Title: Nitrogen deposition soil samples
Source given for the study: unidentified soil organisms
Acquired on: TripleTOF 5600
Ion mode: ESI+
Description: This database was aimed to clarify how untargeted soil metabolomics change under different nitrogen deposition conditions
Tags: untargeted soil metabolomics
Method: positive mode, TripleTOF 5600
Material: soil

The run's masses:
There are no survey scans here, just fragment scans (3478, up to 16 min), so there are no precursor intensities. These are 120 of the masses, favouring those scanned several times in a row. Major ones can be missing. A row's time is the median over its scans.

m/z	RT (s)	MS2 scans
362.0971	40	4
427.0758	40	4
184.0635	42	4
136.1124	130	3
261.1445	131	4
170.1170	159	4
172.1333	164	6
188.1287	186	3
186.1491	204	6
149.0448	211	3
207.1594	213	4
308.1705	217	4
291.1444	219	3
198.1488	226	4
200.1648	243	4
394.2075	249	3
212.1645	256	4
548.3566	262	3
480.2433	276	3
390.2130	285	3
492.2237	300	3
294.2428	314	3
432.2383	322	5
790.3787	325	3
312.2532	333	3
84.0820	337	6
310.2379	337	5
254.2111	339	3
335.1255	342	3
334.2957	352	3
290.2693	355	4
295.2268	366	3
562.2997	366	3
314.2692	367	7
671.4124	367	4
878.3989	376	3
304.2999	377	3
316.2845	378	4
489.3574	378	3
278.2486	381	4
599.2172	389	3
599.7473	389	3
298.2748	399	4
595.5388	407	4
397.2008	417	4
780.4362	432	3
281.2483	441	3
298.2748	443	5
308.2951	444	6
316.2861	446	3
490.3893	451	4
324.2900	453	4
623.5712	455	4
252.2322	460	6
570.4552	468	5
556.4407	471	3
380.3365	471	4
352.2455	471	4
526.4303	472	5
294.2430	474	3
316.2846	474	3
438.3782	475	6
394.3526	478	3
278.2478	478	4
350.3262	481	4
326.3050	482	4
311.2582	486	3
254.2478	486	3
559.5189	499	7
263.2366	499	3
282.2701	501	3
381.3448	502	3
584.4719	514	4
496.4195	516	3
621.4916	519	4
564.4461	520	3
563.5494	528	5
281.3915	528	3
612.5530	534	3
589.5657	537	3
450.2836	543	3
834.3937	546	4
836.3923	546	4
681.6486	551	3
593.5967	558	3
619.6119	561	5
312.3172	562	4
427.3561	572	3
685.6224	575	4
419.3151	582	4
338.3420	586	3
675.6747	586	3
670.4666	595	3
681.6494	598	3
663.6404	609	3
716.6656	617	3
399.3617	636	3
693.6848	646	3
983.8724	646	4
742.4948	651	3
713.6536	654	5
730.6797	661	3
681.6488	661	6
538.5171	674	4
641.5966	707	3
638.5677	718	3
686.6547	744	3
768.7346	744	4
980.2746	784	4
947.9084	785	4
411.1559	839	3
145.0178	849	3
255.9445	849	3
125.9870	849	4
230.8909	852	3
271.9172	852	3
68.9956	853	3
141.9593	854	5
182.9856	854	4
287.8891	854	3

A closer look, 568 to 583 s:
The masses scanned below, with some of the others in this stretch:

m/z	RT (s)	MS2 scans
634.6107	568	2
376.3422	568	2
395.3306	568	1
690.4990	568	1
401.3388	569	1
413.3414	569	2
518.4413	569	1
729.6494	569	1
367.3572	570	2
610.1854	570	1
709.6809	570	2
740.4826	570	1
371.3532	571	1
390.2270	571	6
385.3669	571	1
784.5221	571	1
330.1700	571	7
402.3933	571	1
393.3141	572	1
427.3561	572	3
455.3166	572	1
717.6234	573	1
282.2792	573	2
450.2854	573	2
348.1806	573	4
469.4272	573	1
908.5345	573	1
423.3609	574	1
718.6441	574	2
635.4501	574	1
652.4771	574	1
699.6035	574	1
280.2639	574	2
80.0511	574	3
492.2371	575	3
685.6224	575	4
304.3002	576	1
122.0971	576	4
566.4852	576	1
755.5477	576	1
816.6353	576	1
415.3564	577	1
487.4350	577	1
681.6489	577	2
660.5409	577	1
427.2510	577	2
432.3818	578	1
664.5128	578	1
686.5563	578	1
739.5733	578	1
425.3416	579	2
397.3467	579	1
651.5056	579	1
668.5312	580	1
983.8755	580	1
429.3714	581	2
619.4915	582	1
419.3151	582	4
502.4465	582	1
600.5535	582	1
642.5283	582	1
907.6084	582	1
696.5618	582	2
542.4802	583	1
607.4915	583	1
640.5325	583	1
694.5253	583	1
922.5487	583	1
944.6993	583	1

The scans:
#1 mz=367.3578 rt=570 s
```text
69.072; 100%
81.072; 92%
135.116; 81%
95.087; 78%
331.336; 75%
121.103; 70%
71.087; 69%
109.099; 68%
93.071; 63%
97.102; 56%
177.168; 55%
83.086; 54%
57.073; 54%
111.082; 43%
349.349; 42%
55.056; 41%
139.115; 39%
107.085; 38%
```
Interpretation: The ion is C24H47O2+.

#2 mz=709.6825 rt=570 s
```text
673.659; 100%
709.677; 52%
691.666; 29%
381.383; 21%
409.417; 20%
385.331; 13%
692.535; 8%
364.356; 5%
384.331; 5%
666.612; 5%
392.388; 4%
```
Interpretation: C44H89N2O4+; most likely C44H88N2O4 as [M+H]+. No structure assigned. Confidence 0.89. Class: Fatty Acyls.
Structure candidates for C44H88N2O4 [M+H]+, most likely first: CCCCCCC(O)CCCCCCCCCCC(=O)NCCCCCCCCNC(=O)CCCCCCCCCCC(O)CCCCCC (in silico): 0.13; 2-hydroxy-N-[4-(2-hydroxyicosanoylamino)butyl]icosanamide, CCCCCCCCCCCCCCCCCCC(O)C(=O)NCCCCNC(=O)C(O)CCCCCCCCCCCCCCCCCC: 0.04; CCCCCCCCC(O)CCCCCCCCCCC(=O)NCCCCCCNC(=O)CCCCCCCCCCC(O)CCCCCC (in silico): 0.03; other: 0.80
Peak formulas, by exact mass: m/z 364.356 C24H46NO+; m/z 381.383 C24H49N2O+; m/z 385.331 C23H45O4+; m/z 392.388 C26H50NO+; m/z 409.417 C26H53N2O+; m/z 673.659 C44H85N2O2+ loss of 2 H2O; m/z 691.666 C44H87N2O3+ loss of H2O; m/z 709.677 C44H89N2O4+ (precursor)

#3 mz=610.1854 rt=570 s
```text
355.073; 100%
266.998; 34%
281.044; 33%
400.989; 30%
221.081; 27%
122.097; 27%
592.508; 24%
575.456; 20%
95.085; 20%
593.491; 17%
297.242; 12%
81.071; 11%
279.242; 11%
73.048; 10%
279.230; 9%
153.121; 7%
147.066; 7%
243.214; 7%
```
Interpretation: Fragments with one fitting formula: 122.097 C8H12N+, 81.071 C6H9+.

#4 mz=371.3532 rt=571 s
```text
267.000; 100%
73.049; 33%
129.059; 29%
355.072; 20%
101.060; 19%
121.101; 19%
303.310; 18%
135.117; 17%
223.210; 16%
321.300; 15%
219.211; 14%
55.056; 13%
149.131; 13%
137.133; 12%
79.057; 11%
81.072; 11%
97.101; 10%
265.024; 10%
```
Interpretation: Fragments with one fitting formula: 137.133 C10H17+, 135.117 C10H15+, 97.101 C7H13+, 81.072 C6H9+.

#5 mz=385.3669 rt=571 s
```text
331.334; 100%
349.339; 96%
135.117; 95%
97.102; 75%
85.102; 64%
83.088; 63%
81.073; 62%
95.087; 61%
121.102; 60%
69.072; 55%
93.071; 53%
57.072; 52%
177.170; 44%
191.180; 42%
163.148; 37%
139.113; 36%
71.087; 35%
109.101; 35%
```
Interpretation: C24H49O3+; most likely C24H48O3 as [M+H]+. No structure assigned. Confidence 0.88. Class: Fatty Acyls.
Structure candidates for C24H48O3 [M+H]+, most likely first: 24-hydroxytetracosanoate, O=C(O)CCCCCCCCCCCCCCCCCCCCCCCO: 0.19; 8-hydroxytetracosanoic acid, CCCCCCCCCCCCCCCCC(O)CCCCCCC(=O)O: 0.04; other: 0.77
Peak formulas, by exact mass: m/z 71.087 C5H11+; m/z 85.102 C6H13+; m/z 93.071 C7H9+; m/z 95.087 C7H11+; m/z 97.102 C7H13+; m/z 109.101 C8H13+; m/z 121.102 C9H13+; m/z 135.117 C10H15+; m/z 139.113 C9H15O+; m/z 163.148 C12H19+; m/z 191.180 C14H23+; m/z 331.334 C24H43+ loss of 3 H2O

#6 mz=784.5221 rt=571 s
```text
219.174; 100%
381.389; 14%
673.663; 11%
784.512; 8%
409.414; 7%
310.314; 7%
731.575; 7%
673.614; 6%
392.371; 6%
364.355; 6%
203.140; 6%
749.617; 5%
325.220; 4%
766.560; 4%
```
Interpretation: [M+H]+ of C48H69N3O6; best candidate, uncertain: Irganox 3114, CC(C)(C)c1cc(Cn2c(=O)n(Cc3cc(C(C)(C)C)c(O)c(C(C)(C)C)c3)c(=O)n(Cc3cc(C(C)(C)C)c(O)c(C(C)(C)C)c3)c2=O)cc(C(C)(C)C)c1O. Confidence 0.52.
Peak formulas, by exact mass: m/z 203.140 C9H19N2O3+; m/z 219.174 C15H23O+; m/z 364.355 C24H46NO+; m/z 409.414 C26H53N2O+

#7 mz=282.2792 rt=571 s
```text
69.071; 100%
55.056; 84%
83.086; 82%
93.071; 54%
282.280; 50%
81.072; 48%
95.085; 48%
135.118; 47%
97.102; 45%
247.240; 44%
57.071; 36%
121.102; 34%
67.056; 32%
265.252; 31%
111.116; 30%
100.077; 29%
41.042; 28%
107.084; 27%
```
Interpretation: Tentatively the lipid FA 18:1 amide (C18H35NO, [M+H]+). Confidence 0.52.
Peak formulas, by exact mass: m/z 57.071 C4H9+; m/z 67.056 C5H7+; m/z 69.071 C5H9+; m/z 81.072 C6H9+; m/z 83.086 C6H11+; m/z 93.071 C7H9+; m/z 95.085 C7H11+; m/z 97.102 C7H13+; m/z 100.077 C5H10NO+; m/z 107.084 C8H11+; m/z 111.116 C8H15+; m/z 121.102 C9H13+; m/z 135.118 C10H15+; m/z 247.240 C18H31+ loss of H2O + NH3; m/z 265.252 C18H33O+ loss of NH3; m/z 282.280 C18H36NO+ (precursor)

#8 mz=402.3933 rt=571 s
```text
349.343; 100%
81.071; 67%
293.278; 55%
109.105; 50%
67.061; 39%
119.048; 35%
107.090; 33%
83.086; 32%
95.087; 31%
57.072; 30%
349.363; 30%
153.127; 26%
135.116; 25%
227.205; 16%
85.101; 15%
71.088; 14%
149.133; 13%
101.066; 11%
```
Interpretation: Best ion formula, uncertain: C24H52NO3+. Another ion of the same compound would help confirm this.

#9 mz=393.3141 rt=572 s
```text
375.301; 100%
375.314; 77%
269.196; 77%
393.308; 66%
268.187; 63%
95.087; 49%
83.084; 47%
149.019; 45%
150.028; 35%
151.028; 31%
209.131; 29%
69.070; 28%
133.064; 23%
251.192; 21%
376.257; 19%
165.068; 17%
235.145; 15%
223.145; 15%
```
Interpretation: Fragments with one fitting formula: 95.087 C7H11+, 83.084 C6H11+, 69.070 C5H9+.

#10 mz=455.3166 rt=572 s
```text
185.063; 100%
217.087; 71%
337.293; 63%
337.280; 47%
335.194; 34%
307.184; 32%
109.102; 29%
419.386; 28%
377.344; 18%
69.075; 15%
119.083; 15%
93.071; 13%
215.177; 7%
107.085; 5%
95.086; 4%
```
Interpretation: Best ion formula, uncertain: C29H43O4+. This spectrum alone may not be enough to confirm it.

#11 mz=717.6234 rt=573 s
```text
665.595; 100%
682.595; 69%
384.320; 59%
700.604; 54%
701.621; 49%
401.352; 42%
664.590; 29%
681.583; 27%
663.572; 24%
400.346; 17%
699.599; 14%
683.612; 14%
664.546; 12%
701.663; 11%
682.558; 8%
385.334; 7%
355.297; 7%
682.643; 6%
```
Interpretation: Best ion formula, uncertain: C42H85O8+. Another ion of the same compound would help confirm this.

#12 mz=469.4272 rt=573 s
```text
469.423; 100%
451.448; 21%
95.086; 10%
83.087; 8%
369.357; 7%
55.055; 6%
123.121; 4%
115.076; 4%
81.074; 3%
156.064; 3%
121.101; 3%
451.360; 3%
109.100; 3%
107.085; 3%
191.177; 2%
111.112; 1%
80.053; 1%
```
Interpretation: The ion is C29H57O4+. A better scan would help confirm this.

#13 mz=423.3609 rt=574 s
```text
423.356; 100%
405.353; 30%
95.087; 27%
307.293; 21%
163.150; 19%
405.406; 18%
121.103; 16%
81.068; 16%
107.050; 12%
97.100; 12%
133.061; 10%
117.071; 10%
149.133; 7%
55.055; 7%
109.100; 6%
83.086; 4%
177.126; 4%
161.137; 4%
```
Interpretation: Neutral losses: H2O to 405.353. Fragments with one fitting formula: 163.150 C12H19+, 149.133 C11H17+, 121.103 C9H13+, 97.100 C7H13+, 95.087 C7H11+, 83.086 C6H11+, 55.055 C4H7+.

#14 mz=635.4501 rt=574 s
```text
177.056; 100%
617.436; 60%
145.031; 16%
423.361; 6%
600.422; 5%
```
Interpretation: Tentatively COc1cc(C=CC(=O)OCCCCCCCCCCCCCCCCCCCCCCCC(=O)OCC(O)CO)ccc1O or a related isomer (C37H62O8, [M+H]+). Confidence 0.51.
Structure candidates for C37H62O8 [M+H]+, most likely first: COc1cc(C=CC(=O)OCCCCCCCCCCCCCCCCCCCCCCCC(=O)OCC(O)CO)ccc1O: 0.36; COc1cc(C=CC(=O)OCC(O)COC(=O)CCCCCCCCCCCCCCCCCCCCCCCO)ccc1O (in silico): 0.04; other: 0.60
Peak formulas, by exact mass: m/z 177.056 C10H9O3+; m/z 423.361 C30H47O+; m/z 617.436 C37H61O7+ loss of H2O

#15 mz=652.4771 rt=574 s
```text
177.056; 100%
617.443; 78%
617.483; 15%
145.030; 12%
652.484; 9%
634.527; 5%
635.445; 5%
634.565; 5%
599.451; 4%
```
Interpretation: Elutes with scan 14, and the two masses fit one molecule, C37H62O8, as [M+H]+ there and [M+NH4]+ here. Tentatively COc1cc(C=CC(=O)OCCCCCCCCCCCCCCCCCCCCCCCC(=O)OCC(O)CO)ccc1O or a related isomer (C37H62O8, [M+NH4]+). Confidence 0.52.
Structure candidates for C37H62O8 [M+NH4]+, most likely first: COc1cc(C=CC(=O)OCCCCCCCCCCCCCCCCCCCCCCCC(=O)OCC(O)CO)ccc1O: 0.23; COc1cc(C=CC(=O)OCC(O)COC(=O)CCCCCCCCCCCCCCCCCCCCCCCO)ccc1O (in silico): 0.07; other: 0.70
Peak formulas, by exact mass: m/z 177.056 C10H9O3+; m/z 599.451 C34H63O8+ loss of C3H3N; m/z 617.443 C37H61O7+ loss of H2O + NH3; m/z 652.484 C37H66NO8+ (precursor)

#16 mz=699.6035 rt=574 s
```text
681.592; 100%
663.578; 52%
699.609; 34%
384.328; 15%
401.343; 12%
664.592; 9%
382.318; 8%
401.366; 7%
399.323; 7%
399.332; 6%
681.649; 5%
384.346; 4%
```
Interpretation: Best ion formula, uncertain: C44H79N2O4+. Confidence 0.59. Class: Steroids and steroid derivatives.
Structure candidates for C44H78N2O4 [M+H]+, most likely first: CCCCCCCCC=CCCCCCCCC(=O)NCCNC(=O)CCC(C)C1CCC2C3C(O)CC4CC(O)CCC4(C)C3CCC12C: 0.38; other: 0.62
Peak formulas, by exact mass: m/z 384.328 C26H42NO+; m/z 384.346 C23H46NO3+; m/z 401.343 C27H45O2+; m/z 663.578 C44H75N2O2+ loss of 2 H2O; m/z 681.592 C44H77N2O3+ loss of H2O; m/z 699.609 C44H79N2O4+ (precursor)

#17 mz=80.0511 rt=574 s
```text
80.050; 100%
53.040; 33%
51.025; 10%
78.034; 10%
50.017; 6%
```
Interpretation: The ion is C5H6N+.

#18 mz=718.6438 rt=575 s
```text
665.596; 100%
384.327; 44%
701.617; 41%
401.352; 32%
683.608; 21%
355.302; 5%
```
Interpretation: C44H84N3O4+; most likely C44H80N2O4 as [M+NH4]+. No structure assigned. Confidence 0.72.
Peak formulas, by exact mass: m/z 355.302 C25H39O+; m/z 384.327 C26H42NO+; m/z 401.352 C26H45N2O+; m/z 665.596 C44H77N2O2+ loss of 2 H2O + NH3; m/z 683.608 C44H79N2O3+ loss of H2O + NH3; m/z 701.617 C44H81N2O4+ loss of NH3

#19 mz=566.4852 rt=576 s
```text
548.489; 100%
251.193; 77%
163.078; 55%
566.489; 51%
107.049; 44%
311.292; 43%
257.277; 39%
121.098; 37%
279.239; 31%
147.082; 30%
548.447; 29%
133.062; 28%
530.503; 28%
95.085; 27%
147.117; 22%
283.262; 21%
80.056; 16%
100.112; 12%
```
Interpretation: Fragments with one fitting formula: 147.117 C11H15+, 100.112 C6H14N+.

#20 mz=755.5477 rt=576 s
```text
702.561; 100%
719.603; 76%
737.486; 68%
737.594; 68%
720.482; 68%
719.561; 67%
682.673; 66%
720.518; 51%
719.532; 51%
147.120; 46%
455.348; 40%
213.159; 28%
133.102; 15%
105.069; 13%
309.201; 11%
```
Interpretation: Neutral losses: 2 H2O to 719.532. Fragments with one fitting formula: 133.102 C10H13+.

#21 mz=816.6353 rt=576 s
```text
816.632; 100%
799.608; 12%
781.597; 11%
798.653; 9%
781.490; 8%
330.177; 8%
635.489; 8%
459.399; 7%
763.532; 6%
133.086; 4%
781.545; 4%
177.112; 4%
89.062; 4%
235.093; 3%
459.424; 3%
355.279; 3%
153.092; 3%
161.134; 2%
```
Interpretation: Neutral losses: NH3 to 799.608, H2O + NH3 to 781.597.

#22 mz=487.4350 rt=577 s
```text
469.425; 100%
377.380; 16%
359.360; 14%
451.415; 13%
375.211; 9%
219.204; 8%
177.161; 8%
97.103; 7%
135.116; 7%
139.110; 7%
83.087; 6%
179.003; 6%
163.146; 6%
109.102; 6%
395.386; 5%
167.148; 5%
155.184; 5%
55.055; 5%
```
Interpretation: Likely the lipid MG 26:0;O (C29H58O5, [M+H]+). Confidence 0.80.
Peak formulas, by exact mass: m/z 55.055 C4H7+; m/z 83.087 C6H11+; m/z 109.102 C8H13+; m/z 135.116 C10H15+; m/z 139.110 C9H15O+; m/z 377.380 C26H49O+; m/z 395.386 C26H51O2+ loss of C3H8O3; m/z 451.415 C29H55O3+ loss of 2 H2O; m/z 469.425 C29H57O4+ loss of H2O

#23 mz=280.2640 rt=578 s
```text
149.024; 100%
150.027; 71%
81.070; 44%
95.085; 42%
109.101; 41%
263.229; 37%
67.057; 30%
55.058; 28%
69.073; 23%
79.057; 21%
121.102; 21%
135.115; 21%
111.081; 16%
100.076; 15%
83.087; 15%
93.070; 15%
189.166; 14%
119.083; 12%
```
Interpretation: The ion is C18H34NO+. A better scan would help confirm this. Some main peaks are unassigned, so the spectrum may be mixed.

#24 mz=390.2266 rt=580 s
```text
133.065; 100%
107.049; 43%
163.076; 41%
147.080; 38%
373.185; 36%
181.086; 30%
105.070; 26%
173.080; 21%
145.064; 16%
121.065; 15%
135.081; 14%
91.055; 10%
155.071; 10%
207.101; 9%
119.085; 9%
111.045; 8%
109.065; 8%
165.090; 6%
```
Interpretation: The ion is C22H32NO5+. Confidence 0.99.
Peak formulas, by exact mass: m/z 91.055 C7H7+; m/z 105.070 C8H9+; m/z 107.049 C7H7O+; m/z 109.065 C7H9O+; m/z 111.045 C6H7O2+; m/z 119.085 C9H11+; m/z 121.065 C8H9O+; m/z 133.065 C9H9O+; m/z 135.081 C9H11O+; m/z 145.064 C10H9O+; m/z 147.080 C10H11O+; m/z 155.071 C8H11O3+; m/z 163.076 C10H11O2+; m/z 165.090 C10H13O2+; m/z 173.080 C8H13O4+; m/z 181.086 C10H13O3+; m/z 207.101 C12H15O3+

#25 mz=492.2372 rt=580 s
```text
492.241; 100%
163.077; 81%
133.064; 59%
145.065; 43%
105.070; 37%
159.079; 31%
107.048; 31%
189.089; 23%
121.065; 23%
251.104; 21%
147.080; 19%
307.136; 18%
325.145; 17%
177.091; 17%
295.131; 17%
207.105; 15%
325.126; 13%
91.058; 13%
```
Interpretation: C29H34NO6+; most likely C29H30O6 as [M+NH4]+. No structure assigned. Confidence 0.94.
Structure candidates for C29H30O6 [M+NH4]+, most likely first: c1ccc(OCC2CO2)c(Cc2cccc(Cc3ccccc3OCC3CO3)c2OCC2CO2)c1: 0.09; CC(c1ccc(OCC2CO2)cc1)(c1ccc(OCC2CO2)cc1)c1ccc(OCC2CO2)cc1: 0.06; c1cc(OCC2CO2)ccc1Cc1ccc(Cc2ccc(OCC3CO3)cc2)c(OCC2CO2)c1: 0.04; other: 0.81
Peak formulas, by exact mass: m/z 105.070 C8H9+; m/z 107.048 C7H7O+; m/z 121.065 C8H9O+; m/z 133.064 C9H9O+; m/z 145.065 C10H9O+; m/z 147.080 C10H11O+; m/z 159.079 C11H11O+; m/z 163.077 C10H11O2+; m/z 177.091 C11H13O2+; m/z 295.131 C19H19O3+; m/z 307.136 C20H19O3+; m/z 325.145 C20H21O4+; m/z 492.241 C29H34NO6+ (precursor)

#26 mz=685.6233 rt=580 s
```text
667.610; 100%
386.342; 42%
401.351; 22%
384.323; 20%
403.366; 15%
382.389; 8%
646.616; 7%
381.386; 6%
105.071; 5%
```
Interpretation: C44H81N2O3+; most likely C44H80N2O3 as [M+H]+. No structure assigned. Confidence 0.87.
Structure candidates for C44H80N2O3 [M+H]+, most likely first: CCCCCCCCCCCCCCCCCC(=O)NCc1cccc(CNC(=O)CCCCCCCCCCC(O)CCCCCC)c1: 0.16; CCCCCCCCCCCCCCCCCC(=O)NCc1cccc(CNC(=O)CCCCCCCCCCCCCCCCCO)c1 (in silico): 0.03; other: 0.81
Peak formulas, by exact mass: m/z 105.071 C8H9+; m/z 381.386 C24H49N2O+; m/z 384.323 C26H42NO+; m/z 386.342 C26H44NO+; m/z 401.351 C26H45N2O+; m/z 403.366 C26H47N2O+; m/z 646.616 C42H80NO3+ loss of C2HN; m/z 667.610 C44H79N2O2+ loss of H2O

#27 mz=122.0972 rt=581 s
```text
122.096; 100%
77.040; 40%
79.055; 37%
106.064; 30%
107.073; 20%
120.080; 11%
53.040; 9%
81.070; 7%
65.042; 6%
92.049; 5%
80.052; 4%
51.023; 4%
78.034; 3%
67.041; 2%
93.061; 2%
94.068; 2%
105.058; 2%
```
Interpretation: C8H12N+; most likely C8H11N as [M+H]+. No structure assigned. Confidence 1.00.
Structure candidates for C8H11N [M+H]+, most likely first: 2,4,6-Trimethylpyridine, Cc1cc(C)nc(C)c1: 0.28; 2,3,6-trimethylpyridine, Cc1ccc(C)c(C)n1: 0.06; 2,3,5-Trimethylpyridine, Cc1cnc(C)c(C)c1: 0.04; other: 0.62
Peak formulas, by exact mass: m/z 51.023 C4H3+ loss of C4H9N; m/z 77.040 C6H5+ loss of C2H7N; m/z 78.034 C5H4N+ loss of C3H8; m/z 79.055 C6H7+ loss of C2H5N; m/z 81.070 C6H9+ loss of C2H3N; m/z 92.049 C6H6N+ loss of C2H6; m/z 106.064 C7H8N+ loss of CH4; m/z 122.096 C8H12N+ (precursor)

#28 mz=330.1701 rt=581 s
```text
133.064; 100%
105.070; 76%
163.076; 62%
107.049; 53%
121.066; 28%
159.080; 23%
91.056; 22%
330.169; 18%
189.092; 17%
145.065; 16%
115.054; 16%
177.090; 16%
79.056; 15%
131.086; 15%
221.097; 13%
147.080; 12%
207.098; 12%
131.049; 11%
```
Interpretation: [M+NH4]+ of C19H20O4. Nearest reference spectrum 2,2`-{Methylenebis[(4,1-phenylene)oxymethylene]}bis(oxirane), c1cc(Cc2ccc(OCC3CO3)cc2)ccc1OCC1CO1; the fit is partial, so an isomer is as likely.
Peak formulas, by exact mass: m/z 79.056 C6H7+; m/z 107.049 C7H7O+; m/z 115.054 C9H7+; m/z 121.066 C8H9O+; m/z 133.064 C9H9O+; m/z 145.065 C10H9O+; m/z 147.080 C10H11O+; m/z 159.080 C11H11O+; m/z 163.076 C10H11O2+; m/z 189.092 C12H13O2+; m/z 221.097 C16H13O+; m/z 330.169 C19H24NO4+ (precursor)

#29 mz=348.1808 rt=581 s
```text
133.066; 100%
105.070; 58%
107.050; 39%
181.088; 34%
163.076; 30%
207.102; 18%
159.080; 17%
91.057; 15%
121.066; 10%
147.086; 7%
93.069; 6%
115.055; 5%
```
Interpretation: The ion is C19H26NO5+. Confidence 1.00.
Peak formulas, by exact mass: m/z 93.069 C7H9+; m/z 105.070 C8H9+; m/z 107.050 C7H7O+; m/z 115.055 C9H7+; m/z 121.066 C8H9O+; m/z 133.066 C9H9O+; m/z 159.080 C11H11O+; m/z 163.076 C10H11O2+; m/z 207.102 C12H15O3+

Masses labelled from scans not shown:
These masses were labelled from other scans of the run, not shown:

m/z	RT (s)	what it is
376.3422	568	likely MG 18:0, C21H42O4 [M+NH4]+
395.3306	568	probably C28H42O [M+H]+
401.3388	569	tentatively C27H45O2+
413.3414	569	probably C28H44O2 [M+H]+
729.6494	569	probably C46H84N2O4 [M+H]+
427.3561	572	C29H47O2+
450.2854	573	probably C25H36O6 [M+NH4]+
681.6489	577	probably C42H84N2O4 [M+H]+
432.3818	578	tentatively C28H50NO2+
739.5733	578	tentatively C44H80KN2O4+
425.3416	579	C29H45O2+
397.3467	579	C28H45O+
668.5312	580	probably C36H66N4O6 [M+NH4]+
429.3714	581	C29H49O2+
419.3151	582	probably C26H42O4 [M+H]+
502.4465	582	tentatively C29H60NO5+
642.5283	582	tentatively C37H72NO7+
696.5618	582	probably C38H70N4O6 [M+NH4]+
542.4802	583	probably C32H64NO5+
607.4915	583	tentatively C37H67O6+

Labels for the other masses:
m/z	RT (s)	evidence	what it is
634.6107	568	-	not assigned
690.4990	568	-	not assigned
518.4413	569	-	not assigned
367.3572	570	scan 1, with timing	probably [M+H-H2O]+ of the molecule that gives 385.3669 (C24H48O3)
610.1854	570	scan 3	not assigned
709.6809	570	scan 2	probably C44H88N2O4 [M+H]+
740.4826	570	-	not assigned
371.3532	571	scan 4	not assigned
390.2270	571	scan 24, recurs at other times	C22H32NO5+ (perhaps background, or a peak's tail)
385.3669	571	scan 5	probably C24H48O3 [M+H]+
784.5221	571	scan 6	tentatively Irganox 3114, C48H69N3O6 [M+H]+, usually a lab contaminant
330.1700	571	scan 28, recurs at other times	tentatively 2,2`-{Methylenebis[(4,1-phenylene)oxymethylene]}bis(oxirane) or an isomer, C19H20O4 [M+NH4]+, usually a lab contaminant (perhaps background, or a peak's tail)
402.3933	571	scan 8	tentatively C24H52NO3+
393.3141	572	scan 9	not assigned
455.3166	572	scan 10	tentatively C29H43O4+
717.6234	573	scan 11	tentatively C42H85O8+
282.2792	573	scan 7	tentatively FA 18:1 amide, C18H35NO [M+H]+, usually a lab contaminant
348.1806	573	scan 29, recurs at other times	C19H26NO5+ (perhaps background, or a peak's tail)
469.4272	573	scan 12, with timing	probably [M+H-H2O]+ of the molecule that gives 487.4350 (likely MG 26:0;O)
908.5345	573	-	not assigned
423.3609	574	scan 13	not assigned
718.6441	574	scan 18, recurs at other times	probably C44H80N2O4 [M+NH4]+ (perhaps background, or a peak's tail)
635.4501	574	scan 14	tentatively COc1cc(C=CC(=O)OCCCCCCCCCCCCCCCCCCCCCCCC(=O)OCC(O)CO)ccc1O or an isomer, C37H62O8 [M+H]+
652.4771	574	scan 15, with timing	probably [M+NH4]+ of the molecule that gives 635.4501 (C37H62O8)
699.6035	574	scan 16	tentatively C44H79N2O4+
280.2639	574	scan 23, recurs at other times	probably C18H34NO+ (the spectrum may be mixed) (perhaps background, or a peak's tail)
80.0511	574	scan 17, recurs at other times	probably C5H6N+ (perhaps background, or a peak's tail)
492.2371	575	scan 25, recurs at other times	probably C29H30O6 [M+NH4]+ (perhaps background, or a peak's tail)
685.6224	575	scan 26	probably C44H80N2O3 [M+H]+
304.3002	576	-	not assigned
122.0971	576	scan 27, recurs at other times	probably C8H11N [M+H]+ (perhaps background, or a peak's tail)
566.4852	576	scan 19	not assigned
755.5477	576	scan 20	not assigned
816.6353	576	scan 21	not assigned
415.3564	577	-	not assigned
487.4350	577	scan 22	likely MG 26:0;O, C29H58O5 [M+H]+
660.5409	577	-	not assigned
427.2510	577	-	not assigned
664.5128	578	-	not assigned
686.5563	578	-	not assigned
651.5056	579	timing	probably [M+H]+ of the molecule that gives 668.5312 (C36H66N4O6)
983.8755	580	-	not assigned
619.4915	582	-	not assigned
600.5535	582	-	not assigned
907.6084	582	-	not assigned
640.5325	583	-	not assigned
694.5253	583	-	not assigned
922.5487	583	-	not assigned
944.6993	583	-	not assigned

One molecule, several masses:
- At 571 s, 2 masses probably come from one molecule, C24H48O3: 385.3669 [M+H]+ and 367.3572 [M+H-H2O]+.
- At 574 s, 2 masses probably come from one molecule, tentatively COc1cc(C=CC(=O)OCCCCCCCCCCCCCCCCCCCCCCCC(=O)OCC(O)CO)ccc1O or an isomer (C37H62O8): 635.4501 [M+H]+ and 652.4771 [M+NH4]+.
- At 577 s, 2 masses probably come from one molecule, likely MG 26:0;O (C29H58O5): 487.4350 [M+H]+ and 469.4272 [M+H-H2O]+.
- At 580 s, 2 masses probably come from one molecule, C36H66N4O6: 668.5312 [M+NH4]+ and 651.5056 [M+H]+.